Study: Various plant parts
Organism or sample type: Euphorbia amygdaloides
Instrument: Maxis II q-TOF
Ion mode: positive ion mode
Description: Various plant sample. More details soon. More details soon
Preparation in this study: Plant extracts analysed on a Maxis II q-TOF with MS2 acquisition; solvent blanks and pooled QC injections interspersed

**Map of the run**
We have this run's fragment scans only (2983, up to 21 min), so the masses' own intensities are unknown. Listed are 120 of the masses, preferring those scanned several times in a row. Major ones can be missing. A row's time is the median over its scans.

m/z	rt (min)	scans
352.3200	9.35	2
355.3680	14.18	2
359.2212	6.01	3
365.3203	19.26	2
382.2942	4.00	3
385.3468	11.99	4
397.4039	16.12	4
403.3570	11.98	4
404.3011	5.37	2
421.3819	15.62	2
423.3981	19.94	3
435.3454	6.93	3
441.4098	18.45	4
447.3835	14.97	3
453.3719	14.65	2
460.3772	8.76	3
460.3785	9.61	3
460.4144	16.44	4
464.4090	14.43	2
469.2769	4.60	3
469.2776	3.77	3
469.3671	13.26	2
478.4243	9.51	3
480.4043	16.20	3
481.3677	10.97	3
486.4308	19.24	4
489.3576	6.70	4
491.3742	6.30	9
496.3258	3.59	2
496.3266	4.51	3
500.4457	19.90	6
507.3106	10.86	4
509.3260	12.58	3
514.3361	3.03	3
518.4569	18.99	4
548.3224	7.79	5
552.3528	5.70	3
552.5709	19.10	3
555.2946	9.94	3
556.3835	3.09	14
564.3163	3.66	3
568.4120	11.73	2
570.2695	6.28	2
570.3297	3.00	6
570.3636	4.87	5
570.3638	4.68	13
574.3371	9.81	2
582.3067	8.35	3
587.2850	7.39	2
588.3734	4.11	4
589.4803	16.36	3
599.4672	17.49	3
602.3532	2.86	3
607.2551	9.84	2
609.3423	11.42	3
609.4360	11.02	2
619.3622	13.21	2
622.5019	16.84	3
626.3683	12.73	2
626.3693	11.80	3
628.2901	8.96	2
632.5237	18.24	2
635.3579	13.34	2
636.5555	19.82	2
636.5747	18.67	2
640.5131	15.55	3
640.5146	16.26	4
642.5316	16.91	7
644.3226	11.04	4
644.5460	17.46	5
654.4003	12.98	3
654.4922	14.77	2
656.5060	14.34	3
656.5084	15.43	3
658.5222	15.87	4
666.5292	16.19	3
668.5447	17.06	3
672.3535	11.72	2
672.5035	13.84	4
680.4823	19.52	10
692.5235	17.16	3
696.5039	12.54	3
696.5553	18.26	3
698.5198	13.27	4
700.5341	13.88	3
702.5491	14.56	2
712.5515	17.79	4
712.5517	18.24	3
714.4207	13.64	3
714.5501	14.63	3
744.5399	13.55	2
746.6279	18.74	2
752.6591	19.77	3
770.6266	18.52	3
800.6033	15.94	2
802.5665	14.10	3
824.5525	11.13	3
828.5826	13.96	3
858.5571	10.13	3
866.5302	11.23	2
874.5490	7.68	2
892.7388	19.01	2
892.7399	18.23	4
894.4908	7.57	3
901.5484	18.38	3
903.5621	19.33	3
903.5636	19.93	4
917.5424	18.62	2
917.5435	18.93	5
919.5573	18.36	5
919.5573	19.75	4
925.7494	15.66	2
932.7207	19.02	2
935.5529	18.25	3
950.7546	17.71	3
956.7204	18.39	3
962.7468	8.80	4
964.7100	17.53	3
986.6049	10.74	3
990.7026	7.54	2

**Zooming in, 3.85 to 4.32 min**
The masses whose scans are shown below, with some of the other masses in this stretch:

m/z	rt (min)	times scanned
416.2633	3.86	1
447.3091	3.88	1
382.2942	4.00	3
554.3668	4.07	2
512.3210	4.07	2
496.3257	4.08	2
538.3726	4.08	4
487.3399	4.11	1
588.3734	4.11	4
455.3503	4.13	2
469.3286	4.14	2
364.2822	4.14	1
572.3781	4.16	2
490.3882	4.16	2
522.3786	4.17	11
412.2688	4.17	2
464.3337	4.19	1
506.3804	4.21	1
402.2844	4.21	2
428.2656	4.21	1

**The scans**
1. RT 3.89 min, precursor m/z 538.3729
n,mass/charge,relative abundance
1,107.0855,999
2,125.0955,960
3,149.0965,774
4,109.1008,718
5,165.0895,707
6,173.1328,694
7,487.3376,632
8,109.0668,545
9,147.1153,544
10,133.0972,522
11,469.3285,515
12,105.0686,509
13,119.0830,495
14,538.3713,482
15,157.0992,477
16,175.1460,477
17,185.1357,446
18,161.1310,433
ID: Peaks explained: 165.0895 C10H13O2+, 125.0955 C8H13O+, 109.1008 C8H13+, 107.0855 C8H11+. Ion formula probably C30H52NO7+.

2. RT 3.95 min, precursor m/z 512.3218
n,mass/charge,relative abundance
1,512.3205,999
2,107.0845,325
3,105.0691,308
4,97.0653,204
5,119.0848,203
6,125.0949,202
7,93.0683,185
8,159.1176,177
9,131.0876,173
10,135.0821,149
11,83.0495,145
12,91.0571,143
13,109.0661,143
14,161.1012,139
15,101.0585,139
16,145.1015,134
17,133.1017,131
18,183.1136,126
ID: By mass alone: 119.0848 C9H11+, 107.0845 C8H11+, 105.0691 C8H9+.

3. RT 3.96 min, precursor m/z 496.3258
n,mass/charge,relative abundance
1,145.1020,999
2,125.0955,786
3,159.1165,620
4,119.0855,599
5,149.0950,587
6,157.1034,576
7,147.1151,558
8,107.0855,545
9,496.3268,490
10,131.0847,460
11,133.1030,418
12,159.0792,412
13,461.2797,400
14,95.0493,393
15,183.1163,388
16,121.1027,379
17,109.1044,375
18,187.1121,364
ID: By mass alone: 159.1165 C12H15+, 131.0847 C10H11+, 125.0955 C8H13O+, 119.0855 C9H11+, 107.0855 C8H11+.

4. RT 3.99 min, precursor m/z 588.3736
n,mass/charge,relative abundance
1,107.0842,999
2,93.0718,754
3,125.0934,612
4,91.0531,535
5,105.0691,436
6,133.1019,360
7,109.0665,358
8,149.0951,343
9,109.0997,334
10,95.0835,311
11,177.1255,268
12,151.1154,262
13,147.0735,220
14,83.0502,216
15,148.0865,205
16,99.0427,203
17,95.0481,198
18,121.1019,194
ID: By mass alone: 149.0951 C10H13O+, 107.0842 C8H11+, 105.0691 C8H9+, 91.0531 C7H7+.

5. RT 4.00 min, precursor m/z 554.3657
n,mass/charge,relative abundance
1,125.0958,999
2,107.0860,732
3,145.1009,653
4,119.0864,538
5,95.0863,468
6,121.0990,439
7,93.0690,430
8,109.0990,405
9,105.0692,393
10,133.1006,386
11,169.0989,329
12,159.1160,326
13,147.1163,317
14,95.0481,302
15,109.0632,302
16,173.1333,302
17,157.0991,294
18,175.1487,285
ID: Peaks explained: 145.1009 C11H13+, 125.0958 C8H13O+, 93.0690 C7H9+. Ion C30H52NO8+, likely [M+NH4]+ of C30H48O8; structure open.
Candidates for C30H48O8 [M+NH4]+, with the chance of each:
Pladienolide B, CCC(O)C(C)C1OC1CC(C)C=CC=C(C)C1OC(=O)CC(O)CCC(C)(O)C(OC(C)=O)C=CC1C: 16%
not listed: 84%

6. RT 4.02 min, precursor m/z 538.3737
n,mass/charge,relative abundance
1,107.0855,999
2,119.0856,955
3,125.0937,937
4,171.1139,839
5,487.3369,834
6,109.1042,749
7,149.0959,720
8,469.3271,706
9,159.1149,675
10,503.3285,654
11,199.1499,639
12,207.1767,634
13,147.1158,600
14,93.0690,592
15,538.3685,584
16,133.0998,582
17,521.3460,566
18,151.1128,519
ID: Neutral losses: NH3 to 521.3460. Peaks explained: 149.0959 C10H13O+, 119.0856 C9H11+, 107.0855 C8H11+. Ion formula probably C30H52NO7+.

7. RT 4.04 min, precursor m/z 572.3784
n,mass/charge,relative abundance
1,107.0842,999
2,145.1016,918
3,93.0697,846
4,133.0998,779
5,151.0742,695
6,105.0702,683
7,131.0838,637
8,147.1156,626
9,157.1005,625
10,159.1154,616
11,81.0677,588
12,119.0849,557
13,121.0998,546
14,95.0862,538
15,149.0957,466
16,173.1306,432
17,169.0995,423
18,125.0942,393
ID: Assigned product ions: 151.0742 C9H11O2+, 107.0842 C8H11+, 93.0697 C7H9+. Ion C30H54NO9+, likely [M+NH4]+ of C30H50O9; structure open.

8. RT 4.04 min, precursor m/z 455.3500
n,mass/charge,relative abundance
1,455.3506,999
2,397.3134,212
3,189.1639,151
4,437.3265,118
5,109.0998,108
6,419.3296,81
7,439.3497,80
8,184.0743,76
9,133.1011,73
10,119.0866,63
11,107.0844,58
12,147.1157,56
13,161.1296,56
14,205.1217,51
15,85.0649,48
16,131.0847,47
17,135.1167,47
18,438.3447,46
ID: By mass alone: 147.1157 C11H15+, 131.0847 C10H11+, 109.0998 C8H13+, 107.0844 C8H11+, 85.0649 C5H9O+.

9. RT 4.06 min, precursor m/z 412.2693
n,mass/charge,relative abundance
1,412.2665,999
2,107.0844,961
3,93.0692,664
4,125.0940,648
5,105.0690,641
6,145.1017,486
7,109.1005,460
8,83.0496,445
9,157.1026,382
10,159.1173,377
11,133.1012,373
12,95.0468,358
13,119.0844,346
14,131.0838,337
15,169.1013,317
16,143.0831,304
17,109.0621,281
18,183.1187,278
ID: Ion formula probably C22H38NO6+. A better scan would help confirm this.

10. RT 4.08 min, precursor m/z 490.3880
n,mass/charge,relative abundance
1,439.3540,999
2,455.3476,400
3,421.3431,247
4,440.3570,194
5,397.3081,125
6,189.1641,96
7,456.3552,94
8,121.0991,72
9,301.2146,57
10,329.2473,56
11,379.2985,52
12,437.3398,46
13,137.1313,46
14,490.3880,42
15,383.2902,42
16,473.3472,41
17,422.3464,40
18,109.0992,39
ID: Fragment formulas: 455.3476 C30H47O3+, 437.3398 C30H45O2+, 397.3081 C27H41O2+, 379.2985 C27H39O+, 329.2473 C22H33O2+, 301.2146 C20H29O2+. Ion C30H52NO4+, likely [M+NH4]+ of C30H48O4; structure open.

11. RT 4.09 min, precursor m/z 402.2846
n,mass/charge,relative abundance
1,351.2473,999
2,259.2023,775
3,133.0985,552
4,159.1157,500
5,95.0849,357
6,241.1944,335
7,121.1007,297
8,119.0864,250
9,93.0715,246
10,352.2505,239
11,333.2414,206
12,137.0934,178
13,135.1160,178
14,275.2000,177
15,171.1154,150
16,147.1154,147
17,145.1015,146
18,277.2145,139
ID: By mass alone: 171.1154 C13H15+, 159.1157 C12H15+, 147.1154 C11H15+, 135.1160 C10H15+, 95.0849 C7H11+.

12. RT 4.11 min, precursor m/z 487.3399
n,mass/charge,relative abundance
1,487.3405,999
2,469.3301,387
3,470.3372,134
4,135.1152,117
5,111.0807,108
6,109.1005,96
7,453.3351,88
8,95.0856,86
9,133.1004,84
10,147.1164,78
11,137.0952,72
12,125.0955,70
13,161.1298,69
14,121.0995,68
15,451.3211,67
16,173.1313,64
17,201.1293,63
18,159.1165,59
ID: Ion formula C30H47O5+; adduct and structure open.

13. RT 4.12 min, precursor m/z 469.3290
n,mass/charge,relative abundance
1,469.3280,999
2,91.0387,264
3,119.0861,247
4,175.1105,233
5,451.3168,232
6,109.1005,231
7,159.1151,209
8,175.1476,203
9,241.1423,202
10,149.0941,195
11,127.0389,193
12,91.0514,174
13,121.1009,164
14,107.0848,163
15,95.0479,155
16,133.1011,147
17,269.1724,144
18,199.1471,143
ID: Neutral losses: H2O to 451.3168. Peaks explained: 451.3168 C30H43O3+, 175.1105 C12H15O+, 91.0387 C3H7O3+. Ion formula probably C30H45O4+.

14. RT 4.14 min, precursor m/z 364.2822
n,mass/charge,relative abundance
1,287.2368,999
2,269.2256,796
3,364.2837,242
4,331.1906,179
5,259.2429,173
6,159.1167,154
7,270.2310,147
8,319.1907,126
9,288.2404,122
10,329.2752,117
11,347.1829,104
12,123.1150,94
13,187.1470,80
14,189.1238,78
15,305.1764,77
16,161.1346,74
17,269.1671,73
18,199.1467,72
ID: No confident match or formula.

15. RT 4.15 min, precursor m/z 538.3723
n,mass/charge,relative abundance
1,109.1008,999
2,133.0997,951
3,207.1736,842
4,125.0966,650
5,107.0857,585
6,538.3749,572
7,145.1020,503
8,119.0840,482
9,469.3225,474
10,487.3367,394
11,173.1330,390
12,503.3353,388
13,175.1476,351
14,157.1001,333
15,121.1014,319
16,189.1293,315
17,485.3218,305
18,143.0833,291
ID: Neutral losses: H2O + NH3 to 503.3353. By mass alone: 157.1001 C12H13+, 109.1008 C8H13+.

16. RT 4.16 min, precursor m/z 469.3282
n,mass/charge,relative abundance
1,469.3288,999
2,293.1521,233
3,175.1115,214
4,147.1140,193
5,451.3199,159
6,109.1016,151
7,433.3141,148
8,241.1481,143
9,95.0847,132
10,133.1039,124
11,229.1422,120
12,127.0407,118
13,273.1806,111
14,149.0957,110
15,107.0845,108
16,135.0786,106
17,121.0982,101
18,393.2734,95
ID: Ion formula probably C30H45O4+. A better scan would help confirm this.

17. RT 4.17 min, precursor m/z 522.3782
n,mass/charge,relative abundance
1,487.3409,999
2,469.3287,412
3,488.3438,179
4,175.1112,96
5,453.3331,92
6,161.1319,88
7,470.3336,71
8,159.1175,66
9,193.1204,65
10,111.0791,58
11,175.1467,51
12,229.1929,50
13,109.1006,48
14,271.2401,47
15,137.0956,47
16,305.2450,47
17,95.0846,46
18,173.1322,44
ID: Fragments: 487.3409 C30H47O5+, 469.3287 C30H45O4+, 193.1204 C12H17O2+, 175.1112 C12H15O+. Ion C30H52NO6+, likely [M+NH4]+ of C30H48O6; structure open.

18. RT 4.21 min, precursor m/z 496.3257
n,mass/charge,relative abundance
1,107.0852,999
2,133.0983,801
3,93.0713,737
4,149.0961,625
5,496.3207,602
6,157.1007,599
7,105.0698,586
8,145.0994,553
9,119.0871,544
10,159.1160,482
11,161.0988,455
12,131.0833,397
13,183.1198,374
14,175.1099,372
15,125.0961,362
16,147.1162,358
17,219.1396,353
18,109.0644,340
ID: By mass alone: 159.1160 C12H15+, 157.1007 C12H13+, 125.0961 C8H13O+, 107.0852 C8H11+, 105.0698 C8H9+.

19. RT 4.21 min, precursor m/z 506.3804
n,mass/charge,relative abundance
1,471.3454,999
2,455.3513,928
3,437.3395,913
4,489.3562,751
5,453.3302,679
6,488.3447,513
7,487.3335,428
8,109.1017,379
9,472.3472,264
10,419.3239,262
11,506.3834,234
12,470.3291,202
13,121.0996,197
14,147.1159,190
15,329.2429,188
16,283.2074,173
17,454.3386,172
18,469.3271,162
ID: By mass alone: 147.1159 C11H15+.

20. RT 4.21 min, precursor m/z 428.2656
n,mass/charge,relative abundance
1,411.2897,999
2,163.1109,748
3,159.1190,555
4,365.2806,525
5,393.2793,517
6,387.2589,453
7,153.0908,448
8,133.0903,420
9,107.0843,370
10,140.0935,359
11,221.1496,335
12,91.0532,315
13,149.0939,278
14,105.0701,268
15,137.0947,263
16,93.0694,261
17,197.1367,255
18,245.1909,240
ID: By mass alone: 163.1109 C11H15O+, 153.0908 C9H13O2+, 107.0843 C8H11+, 105.0701 C8H9+, 91.0532 C7H7+.

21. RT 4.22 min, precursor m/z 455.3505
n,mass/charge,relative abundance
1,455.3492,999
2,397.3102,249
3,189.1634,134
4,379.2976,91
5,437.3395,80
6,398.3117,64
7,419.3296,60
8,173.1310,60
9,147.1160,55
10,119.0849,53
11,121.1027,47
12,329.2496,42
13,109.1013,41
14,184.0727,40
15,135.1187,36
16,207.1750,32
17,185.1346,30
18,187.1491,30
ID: Neutral losses: H2O to 437.3395. Ion formula C30H47O3+; adduct and structure open. A better scan would help confirm this.

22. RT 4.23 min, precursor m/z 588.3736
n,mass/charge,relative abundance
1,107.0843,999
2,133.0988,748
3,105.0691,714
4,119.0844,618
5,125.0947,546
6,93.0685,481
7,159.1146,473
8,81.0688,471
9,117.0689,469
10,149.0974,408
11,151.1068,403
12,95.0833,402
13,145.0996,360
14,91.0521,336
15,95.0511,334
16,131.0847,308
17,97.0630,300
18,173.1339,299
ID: By mass alone: 119.0844 C9H11+, 117.0689 C9H9+, 107.0843 C8H11+, 105.0691 C8H9+, 81.0688 C6H9+.

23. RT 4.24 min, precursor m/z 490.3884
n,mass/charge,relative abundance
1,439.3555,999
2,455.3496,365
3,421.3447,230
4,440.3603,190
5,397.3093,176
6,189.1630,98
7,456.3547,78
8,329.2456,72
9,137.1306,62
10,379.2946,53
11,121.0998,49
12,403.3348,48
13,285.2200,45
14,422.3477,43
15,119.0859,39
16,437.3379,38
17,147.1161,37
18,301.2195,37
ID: Neutral losses: H2O + NH3 to 455.3496. Assigned product ions: 455.3496 C30H47O3+, 397.3093 C27H41O2+, 189.1630 C14H21+. Ion formula C30H52NO4+; adduct and structure open.

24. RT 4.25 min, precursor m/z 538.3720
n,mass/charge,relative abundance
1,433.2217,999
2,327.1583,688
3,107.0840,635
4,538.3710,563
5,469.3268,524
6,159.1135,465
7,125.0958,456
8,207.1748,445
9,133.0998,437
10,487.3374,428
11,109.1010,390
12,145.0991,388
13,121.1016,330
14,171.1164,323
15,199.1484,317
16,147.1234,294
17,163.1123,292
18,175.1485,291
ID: Assigned product ions: 125.0958 C8H13O+, 109.1010 C8H13+, 107.0840 C8H11+. Ion formula probably C30H52NO7+.

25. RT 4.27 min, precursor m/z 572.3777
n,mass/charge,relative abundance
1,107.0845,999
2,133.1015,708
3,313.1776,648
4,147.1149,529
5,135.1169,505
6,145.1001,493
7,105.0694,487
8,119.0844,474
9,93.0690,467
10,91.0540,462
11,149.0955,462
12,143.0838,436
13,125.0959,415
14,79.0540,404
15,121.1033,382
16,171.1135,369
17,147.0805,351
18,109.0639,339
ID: Assigned product ions: 313.1776 C20H25O3+, 145.1001 C11H13+, 135.1169 C10H15+, 119.0844 C9H11+, 107.0845 C8H11+, 105.0694 C8H9+. Ion C30H54NO9+, likely [M+NH4]+ of C30H50O9; structure open.

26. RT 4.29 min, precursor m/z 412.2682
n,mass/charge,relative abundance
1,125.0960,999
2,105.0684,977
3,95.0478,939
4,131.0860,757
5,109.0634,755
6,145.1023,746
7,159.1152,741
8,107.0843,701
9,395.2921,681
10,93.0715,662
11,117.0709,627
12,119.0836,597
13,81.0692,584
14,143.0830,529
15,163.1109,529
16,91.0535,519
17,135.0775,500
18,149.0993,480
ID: Assigned product ions: 125.0960 C8H13O+, 105.0684 C8H9+, 95.0478 C6H7O+. Ion formula C22H38NO6+; adduct and structure open.

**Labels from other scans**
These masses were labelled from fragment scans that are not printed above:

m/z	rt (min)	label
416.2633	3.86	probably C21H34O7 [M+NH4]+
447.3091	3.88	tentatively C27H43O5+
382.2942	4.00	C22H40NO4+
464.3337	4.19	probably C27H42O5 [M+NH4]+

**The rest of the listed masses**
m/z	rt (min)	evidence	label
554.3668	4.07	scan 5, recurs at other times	probably C30H48O8 [M+NH4]+ (perhaps background, or a peak's tail)
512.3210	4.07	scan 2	not assigned
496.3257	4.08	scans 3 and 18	not assigned
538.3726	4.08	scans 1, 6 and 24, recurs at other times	tentatively C30H52NO7+ (perhaps background, or a peak's tail)
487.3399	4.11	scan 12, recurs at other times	C30H47O5+ (perhaps background, or a peak's tail)
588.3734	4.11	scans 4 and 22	not assigned
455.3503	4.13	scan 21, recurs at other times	probably C30H47O3+ (perhaps background, or a peak's tail)
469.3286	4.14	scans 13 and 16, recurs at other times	tentatively C30H45O4+ (perhaps background, or a peak's tail)
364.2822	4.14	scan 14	not assigned
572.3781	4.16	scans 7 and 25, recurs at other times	probably C30H50O9 [M+NH4]+ (perhaps background, or a peak's tail)
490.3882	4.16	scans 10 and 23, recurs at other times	probably C30H48O4 [M+NH4]+ (perhaps background, or a peak's tail)
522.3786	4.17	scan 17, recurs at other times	probably C30H48O6 [M+NH4]+ (perhaps background, or a peak's tail)
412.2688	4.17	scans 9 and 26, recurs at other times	tentatively C22H38NO6+ (perhaps background, or a peak's tail)
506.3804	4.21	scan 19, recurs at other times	not assigned (perhaps background, or a peak's tail)
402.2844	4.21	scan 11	not assigned
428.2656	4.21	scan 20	not assigned